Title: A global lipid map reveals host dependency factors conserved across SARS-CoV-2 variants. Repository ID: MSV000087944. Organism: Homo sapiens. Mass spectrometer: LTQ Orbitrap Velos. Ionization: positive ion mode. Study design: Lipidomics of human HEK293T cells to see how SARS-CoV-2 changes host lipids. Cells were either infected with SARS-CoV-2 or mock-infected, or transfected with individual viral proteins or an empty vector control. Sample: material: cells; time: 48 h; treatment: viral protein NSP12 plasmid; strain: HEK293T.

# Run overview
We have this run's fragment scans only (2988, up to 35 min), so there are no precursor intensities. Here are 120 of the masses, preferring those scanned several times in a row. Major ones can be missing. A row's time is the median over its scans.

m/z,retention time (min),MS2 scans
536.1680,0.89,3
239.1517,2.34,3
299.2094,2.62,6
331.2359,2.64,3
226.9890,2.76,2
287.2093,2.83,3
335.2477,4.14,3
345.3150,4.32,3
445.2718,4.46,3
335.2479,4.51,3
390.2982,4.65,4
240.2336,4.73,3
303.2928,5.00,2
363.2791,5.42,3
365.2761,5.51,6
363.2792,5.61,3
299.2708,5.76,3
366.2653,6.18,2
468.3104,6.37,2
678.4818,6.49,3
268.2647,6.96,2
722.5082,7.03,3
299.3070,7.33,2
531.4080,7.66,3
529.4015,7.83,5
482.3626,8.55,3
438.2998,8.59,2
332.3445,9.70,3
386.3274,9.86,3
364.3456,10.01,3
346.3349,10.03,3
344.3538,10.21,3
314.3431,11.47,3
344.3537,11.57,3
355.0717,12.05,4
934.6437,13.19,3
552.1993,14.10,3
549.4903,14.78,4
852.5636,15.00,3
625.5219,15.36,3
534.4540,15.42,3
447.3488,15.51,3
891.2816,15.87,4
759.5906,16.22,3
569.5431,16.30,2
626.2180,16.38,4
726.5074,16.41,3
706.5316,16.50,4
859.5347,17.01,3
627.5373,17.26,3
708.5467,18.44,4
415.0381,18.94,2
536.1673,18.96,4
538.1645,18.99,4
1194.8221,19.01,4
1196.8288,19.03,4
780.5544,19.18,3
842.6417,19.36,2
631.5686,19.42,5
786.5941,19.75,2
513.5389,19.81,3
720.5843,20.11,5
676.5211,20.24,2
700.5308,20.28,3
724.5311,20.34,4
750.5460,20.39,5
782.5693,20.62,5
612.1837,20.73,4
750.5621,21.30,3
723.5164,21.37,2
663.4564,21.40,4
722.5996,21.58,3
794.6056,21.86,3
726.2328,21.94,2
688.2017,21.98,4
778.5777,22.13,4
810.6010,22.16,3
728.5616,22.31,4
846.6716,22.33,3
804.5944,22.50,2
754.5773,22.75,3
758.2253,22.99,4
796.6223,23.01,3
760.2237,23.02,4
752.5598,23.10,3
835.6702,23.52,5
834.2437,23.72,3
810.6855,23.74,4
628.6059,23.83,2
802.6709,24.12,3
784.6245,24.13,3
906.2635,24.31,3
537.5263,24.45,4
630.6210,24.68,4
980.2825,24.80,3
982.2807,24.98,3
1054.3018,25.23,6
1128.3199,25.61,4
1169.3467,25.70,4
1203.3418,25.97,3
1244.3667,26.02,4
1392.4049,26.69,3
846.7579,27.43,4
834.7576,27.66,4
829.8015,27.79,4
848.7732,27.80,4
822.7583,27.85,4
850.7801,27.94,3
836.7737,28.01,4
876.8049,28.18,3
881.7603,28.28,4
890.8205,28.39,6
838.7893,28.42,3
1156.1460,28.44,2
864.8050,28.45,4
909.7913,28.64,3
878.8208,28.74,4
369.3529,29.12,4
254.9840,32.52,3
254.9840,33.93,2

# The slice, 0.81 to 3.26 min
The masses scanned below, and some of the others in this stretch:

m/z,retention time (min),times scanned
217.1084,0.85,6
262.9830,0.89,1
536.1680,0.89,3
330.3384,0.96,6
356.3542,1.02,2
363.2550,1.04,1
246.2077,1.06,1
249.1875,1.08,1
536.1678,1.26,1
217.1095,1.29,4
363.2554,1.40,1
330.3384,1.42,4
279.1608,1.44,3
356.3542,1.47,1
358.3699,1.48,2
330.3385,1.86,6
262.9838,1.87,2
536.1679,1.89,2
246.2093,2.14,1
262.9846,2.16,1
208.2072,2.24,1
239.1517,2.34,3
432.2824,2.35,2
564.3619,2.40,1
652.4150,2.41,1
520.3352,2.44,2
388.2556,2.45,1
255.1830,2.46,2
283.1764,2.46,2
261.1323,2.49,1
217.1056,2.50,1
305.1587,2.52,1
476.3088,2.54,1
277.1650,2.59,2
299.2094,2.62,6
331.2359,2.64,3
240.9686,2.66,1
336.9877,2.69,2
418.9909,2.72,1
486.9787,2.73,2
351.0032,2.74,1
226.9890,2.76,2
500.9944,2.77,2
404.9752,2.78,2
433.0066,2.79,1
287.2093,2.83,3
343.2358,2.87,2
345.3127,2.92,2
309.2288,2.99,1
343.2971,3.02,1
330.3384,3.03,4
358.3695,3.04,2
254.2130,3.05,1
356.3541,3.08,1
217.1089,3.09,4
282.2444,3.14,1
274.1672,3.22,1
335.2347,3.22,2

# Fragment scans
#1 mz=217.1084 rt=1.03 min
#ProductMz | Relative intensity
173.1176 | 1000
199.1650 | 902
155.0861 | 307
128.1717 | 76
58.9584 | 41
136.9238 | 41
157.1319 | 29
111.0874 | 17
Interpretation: Losses from the precursor: CO2 to 173.1176. Fragments with one fitting formula: 173.1176 C9H17O3+, 155.0861 C12H11+.

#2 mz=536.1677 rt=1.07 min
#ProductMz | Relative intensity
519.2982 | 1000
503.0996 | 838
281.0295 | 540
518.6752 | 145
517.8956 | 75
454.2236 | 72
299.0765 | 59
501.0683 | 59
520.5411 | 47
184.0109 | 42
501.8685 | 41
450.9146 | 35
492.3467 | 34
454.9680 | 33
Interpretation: Likely siloxane background ion. A better scan would help confirm this.

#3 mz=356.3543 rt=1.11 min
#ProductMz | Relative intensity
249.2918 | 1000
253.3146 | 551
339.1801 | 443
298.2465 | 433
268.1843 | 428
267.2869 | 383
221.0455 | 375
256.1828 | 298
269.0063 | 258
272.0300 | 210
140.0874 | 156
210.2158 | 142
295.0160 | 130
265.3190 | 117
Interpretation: Tentative composition C22H46NO2+. A better scan would help confirm this. Some main peaks are unassigned, so the spectrum may be mixed.

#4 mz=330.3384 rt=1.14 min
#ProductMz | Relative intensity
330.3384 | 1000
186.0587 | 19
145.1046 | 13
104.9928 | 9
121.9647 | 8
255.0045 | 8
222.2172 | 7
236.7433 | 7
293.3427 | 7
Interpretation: Tentative composition C20H44NO2+.

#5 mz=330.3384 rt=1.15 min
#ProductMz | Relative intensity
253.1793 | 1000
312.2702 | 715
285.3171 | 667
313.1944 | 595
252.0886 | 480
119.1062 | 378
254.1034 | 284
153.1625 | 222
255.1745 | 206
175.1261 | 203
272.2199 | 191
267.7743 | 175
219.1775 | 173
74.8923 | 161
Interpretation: Tentative composition C20H44NO2+. Some main peaks are unassigned, so the spectrum may be mixed.

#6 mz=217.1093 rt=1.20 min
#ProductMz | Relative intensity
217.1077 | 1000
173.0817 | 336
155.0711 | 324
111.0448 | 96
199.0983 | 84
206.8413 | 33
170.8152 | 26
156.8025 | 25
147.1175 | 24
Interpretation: Losses from the precursor: H2O to 199.0983. Fragments with one fitting formula: 173.0817 C8H13O4+, 155.0711 C8H11O3+, 147.1175 C11H15+, 111.0448 C6H7O2+.

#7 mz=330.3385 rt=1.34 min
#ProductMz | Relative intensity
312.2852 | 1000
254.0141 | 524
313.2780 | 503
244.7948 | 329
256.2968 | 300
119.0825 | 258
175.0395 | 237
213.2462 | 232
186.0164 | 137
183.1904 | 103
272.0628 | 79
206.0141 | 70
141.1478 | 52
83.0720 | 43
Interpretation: The ion is C20H44NO2+. A better scan would help confirm this. Some main peaks are unassigned, so the spectrum may be mixed.

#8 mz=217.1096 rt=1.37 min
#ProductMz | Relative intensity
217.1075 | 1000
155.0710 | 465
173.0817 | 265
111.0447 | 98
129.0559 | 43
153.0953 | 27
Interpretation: Fragments with one fitting formula: 173.0817 C8H13O4+, 155.0710 C8H11O3+, 111.0447 C6H7O2+.

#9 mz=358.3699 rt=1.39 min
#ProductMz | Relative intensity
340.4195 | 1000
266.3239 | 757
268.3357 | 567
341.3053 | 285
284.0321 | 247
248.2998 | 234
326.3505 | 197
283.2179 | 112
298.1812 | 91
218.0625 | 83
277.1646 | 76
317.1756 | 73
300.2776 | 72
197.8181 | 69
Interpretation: Tentative composition C22H48NO2+. A better scan would help confirm this. Some main peaks are unassigned, so the spectrum may be mixed.

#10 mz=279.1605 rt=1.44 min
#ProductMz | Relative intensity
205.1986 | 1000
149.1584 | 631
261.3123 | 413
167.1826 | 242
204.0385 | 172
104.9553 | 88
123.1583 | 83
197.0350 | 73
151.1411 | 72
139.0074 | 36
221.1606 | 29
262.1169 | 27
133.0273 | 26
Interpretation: Tentative composition C16H23O4+. A better scan would help confirm this. Some main peaks are unassigned, so the spectrum may be mixed.

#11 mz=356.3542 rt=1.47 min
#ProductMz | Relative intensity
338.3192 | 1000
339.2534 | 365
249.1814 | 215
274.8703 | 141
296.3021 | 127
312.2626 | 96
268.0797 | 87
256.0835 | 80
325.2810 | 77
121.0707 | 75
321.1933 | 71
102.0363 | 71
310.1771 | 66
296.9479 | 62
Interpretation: Tentative composition C22H46NO2+.

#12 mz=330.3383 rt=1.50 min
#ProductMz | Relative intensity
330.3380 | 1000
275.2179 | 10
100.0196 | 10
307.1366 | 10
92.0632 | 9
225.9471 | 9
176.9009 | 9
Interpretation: Tentative composition C20H44NO2+. A better scan would help confirm this.

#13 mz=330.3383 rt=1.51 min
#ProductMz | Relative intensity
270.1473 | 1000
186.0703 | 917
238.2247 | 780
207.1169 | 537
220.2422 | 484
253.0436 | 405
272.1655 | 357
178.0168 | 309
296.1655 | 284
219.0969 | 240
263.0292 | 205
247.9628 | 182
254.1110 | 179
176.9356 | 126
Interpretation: Tentative composition C20H44NO2+. Some main peaks are unassigned, so the spectrum may be mixed.

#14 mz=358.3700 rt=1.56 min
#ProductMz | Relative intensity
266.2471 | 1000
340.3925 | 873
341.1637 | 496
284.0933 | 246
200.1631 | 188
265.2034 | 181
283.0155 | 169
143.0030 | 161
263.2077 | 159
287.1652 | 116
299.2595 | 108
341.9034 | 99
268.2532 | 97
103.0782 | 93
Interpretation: Tentative composition C22H48NO2+. A better scan would help confirm this. Some main peaks are unassigned, so the spectrum may be mixed.

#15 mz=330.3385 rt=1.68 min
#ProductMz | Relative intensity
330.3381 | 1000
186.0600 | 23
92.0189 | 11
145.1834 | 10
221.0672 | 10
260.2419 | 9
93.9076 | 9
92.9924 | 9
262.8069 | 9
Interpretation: Tentative composition C20H44NO2+. A better scan would help confirm this.

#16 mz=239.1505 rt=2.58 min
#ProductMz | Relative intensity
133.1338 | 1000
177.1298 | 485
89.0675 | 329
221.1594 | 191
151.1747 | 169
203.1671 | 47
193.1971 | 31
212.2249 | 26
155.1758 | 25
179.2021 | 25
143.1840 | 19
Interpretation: Tentative composition C10H23O6+. A better scan would help confirm this. Some main peaks are unassigned, so the spectrum may be mixed.

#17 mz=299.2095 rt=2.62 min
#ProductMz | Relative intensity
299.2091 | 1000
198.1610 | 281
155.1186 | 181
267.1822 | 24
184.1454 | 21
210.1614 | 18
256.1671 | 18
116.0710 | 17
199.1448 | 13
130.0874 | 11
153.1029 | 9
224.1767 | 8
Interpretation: Candidate ion formulas, none certain: C14H27N4O3+, score 0.29. Fragments with one fitting formula: 155.1186 C8H15N2O+, 116.0710 C5H10NO2+.

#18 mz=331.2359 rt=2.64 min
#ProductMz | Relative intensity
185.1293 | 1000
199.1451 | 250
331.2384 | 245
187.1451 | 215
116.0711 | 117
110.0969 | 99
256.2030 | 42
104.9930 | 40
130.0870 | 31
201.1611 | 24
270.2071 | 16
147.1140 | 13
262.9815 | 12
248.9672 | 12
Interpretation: Candidate ion formulas, none certain: C15H31N4O4+, score 0.18. Fragments with one fitting formula: 116.0711 C5H10NO2+, 110.0969 C7H12N+.

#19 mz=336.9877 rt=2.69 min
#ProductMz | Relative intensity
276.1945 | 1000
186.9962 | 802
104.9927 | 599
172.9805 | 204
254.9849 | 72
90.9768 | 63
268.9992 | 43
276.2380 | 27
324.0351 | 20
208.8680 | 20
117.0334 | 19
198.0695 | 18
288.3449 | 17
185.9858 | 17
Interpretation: Likely inorganic or metal-containing ion. A better scan would help confirm this.

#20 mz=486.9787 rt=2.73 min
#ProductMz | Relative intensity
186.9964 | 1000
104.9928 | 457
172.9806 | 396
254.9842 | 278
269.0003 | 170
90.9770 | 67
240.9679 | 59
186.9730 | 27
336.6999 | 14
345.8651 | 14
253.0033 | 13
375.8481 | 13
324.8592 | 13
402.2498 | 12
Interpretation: Likely salt cluster ion: C10H12O10F3Na6+.

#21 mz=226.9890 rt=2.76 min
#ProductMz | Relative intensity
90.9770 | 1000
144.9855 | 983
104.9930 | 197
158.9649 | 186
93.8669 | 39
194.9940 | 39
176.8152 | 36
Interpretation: Likely inorganic or metal-containing ion.

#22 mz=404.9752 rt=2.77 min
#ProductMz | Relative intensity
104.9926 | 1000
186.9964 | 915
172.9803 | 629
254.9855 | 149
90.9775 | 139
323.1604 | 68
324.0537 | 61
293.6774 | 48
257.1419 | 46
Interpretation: Likely salt cluster ion: C8H9O8F3Na5+.

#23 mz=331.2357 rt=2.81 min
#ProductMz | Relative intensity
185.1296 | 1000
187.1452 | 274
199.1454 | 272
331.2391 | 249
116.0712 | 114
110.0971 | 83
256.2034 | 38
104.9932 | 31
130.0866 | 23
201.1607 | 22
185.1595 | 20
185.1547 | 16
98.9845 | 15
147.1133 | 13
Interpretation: Candidate ion formulas, none certain: C15H31N4O4+, score 0.62. Top candidate: [M+H]+ of C15H30N4O4. Assuming C15H31N4O4+: peaks explained: 199.1454 C10H19N2O2+, 187.1452 C9H19N2O2+, 185.1296 C9H17N2O2+, 116.0712 C5H10NO2+, 110.0971 C7H12N+.

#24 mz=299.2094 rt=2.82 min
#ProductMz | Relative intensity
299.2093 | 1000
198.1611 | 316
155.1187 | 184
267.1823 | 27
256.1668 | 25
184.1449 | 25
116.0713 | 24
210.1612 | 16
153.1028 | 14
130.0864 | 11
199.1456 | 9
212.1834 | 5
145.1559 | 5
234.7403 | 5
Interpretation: Candidate ion formulas, none certain: C14H27N4O3+, score 0.54. Top candidate: [M+H]+ of C14H26N4O3. Assuming C14H27N4O3+: assigned product ions: 267.1823 C13H23N4O2+, 256.1668 C12H22N3O3+, 210.1612 C11H20N3O+, 198.1611 C10H20N3O+, 184.1449 C9H18N3O+, 155.1187 C8H15N2O+, 153.1028 C8H13N2O+, 116.0713 C5H10NO2+.

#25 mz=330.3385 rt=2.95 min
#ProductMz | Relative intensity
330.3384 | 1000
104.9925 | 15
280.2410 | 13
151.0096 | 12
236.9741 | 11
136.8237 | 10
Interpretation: Tentative composition C20H44NO2+.

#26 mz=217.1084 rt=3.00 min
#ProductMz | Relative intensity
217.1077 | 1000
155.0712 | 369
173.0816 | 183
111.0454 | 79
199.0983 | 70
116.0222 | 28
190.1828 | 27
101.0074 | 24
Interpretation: Tentatively Lactone G (AA-DEG), O=C1CCCCC(=O)OCCOCCO1 (C10H16O5, [M+H]+). A better scan would help confirm this.
Annotated peaks: 217.1077 precursor; 199.0983 C10H15O4+ (H2O lost); 173.0816 C8H13O4+ (C2H4O lost); 155.0712 C8H11O3+ (C2H6O2 lost); 111.0454 C6H7O2+ (C4H10O3 lost)
Candidates, with the chance of each: Lactone G (AA-DEG), O=C1CCCCC(=O)OCCOCCO1 as [M+H]+: 60%; bis(2-hydroxyethyl) hexanedioate, O=C(CCCCC(=O)OCCO)OCCO as [M+H-H2O]+: 6%; 6-[2-(2-hydroxyethoxy)ethoxy]-6-oxohexanoic acid, O=C(O)CCCCC(=O)OCCOCCO as [M+H-H2O]+: 5%; other: 29%

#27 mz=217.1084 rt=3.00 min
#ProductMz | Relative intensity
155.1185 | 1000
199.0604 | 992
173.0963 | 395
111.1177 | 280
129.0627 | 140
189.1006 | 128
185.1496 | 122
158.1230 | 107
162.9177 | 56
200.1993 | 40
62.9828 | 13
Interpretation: Tentative composition C10H17O5+. A better scan would help confirm this. Some main peaks are unassigned, so the spectrum may be mixed.

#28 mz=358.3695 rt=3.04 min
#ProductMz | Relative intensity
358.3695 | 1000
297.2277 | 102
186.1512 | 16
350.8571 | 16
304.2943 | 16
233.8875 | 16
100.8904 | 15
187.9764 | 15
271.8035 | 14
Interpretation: Tentative composition C22H48NO2+.

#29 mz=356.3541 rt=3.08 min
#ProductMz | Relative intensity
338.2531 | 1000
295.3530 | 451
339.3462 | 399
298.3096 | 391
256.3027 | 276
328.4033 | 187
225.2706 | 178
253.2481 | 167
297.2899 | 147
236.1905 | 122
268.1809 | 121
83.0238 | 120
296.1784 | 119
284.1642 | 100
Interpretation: Tentative composition C22H46NO2+. Some main peaks are unassigned, so the spectrum may be mixed.

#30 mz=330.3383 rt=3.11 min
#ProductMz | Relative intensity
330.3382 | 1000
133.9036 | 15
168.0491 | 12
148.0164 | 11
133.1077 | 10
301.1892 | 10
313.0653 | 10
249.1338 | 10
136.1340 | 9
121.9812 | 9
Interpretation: Tentative composition C20H44NO2+.

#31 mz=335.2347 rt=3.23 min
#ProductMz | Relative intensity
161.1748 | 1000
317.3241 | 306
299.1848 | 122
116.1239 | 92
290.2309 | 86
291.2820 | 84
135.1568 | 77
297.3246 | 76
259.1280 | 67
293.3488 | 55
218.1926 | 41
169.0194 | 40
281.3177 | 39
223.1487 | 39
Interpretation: Tentative composition C19H31N2O3+. A better scan would help confirm this. Some main peaks are unassigned, so the spectrum may be mixed.

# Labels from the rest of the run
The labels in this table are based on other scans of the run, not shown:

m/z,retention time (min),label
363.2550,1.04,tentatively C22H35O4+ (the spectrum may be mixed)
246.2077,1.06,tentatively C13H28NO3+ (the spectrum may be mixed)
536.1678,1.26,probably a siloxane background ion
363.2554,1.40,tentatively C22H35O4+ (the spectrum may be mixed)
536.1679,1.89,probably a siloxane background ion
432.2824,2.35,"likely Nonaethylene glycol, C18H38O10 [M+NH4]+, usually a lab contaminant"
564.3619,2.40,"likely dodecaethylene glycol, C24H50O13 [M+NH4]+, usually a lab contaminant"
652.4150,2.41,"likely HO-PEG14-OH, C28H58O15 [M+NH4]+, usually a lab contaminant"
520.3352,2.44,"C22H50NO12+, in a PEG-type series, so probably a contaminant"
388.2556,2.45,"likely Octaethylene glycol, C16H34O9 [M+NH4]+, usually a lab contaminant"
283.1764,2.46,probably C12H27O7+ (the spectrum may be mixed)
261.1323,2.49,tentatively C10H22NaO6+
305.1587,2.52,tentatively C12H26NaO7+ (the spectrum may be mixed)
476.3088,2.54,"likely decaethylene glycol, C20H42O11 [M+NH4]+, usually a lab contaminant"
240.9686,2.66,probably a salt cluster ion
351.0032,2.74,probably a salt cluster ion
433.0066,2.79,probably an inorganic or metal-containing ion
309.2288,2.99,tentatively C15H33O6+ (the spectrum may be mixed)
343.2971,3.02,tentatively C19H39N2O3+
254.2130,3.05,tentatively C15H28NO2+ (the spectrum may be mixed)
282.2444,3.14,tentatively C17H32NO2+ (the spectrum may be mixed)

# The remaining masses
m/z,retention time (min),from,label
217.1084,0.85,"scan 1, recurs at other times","unknown (perhaps background, or a peak's tail)"
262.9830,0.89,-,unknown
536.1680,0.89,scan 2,probably a siloxane background ion
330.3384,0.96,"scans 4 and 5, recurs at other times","tentatively C20H44NO2+ (perhaps background, or a peak's tail)"
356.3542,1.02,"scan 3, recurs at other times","tentatively C22H46NO2+ (the spectrum may be mixed) (perhaps background, or a peak's tail)"
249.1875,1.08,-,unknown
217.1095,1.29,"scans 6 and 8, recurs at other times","unknown (perhaps background, or a peak's tail)"
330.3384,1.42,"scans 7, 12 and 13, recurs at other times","probably C20H44NO2+ (the spectrum may be mixed) (perhaps background, or a peak's tail)"
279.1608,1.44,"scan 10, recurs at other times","tentatively C16H23O4+ (the spectrum may be mixed) (perhaps background, or a peak's tail)"
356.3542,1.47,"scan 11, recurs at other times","tentatively C22H46NO2+ (perhaps background, or a peak's tail)"
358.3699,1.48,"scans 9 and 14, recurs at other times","tentatively C22H48NO2+ (the spectrum may be mixed) (perhaps background, or a peak's tail)"
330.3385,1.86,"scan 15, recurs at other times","tentatively C20H44NO2+ (perhaps background, or a peak's tail)"
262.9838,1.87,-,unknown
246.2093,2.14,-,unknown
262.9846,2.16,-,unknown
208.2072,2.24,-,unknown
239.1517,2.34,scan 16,tentatively C10H23O6+ (the spectrum may be mixed)
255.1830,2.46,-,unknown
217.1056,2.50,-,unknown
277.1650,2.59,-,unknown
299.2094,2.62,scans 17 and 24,unknown
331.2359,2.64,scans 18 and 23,unknown
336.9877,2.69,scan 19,probably an inorganic or metal-containing ion
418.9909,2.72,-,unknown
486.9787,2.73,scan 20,probably a salt cluster ion
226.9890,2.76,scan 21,probably an inorganic or metal-containing ion
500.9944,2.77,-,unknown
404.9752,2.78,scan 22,probably a salt cluster ion
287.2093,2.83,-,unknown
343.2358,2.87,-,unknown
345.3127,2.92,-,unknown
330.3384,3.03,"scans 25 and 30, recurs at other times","tentatively C20H44NO2+ (perhaps background, or a peak's tail)"
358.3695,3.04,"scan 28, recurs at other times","tentatively C22H48NO2+ (perhaps background, or a peak's tail)"
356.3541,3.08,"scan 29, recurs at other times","tentatively C22H46NO2+ (the spectrum may be mixed) (perhaps background, or a peak's tail)"
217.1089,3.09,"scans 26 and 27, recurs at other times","tentatively Lactone G (AA-DEG), C10H16O5 [M+H]+, usually a lab contaminant (perhaps background, or a peak's tail)"
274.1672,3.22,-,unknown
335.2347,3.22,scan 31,tentatively C19H31N2O3+ (the spectrum may be mixed)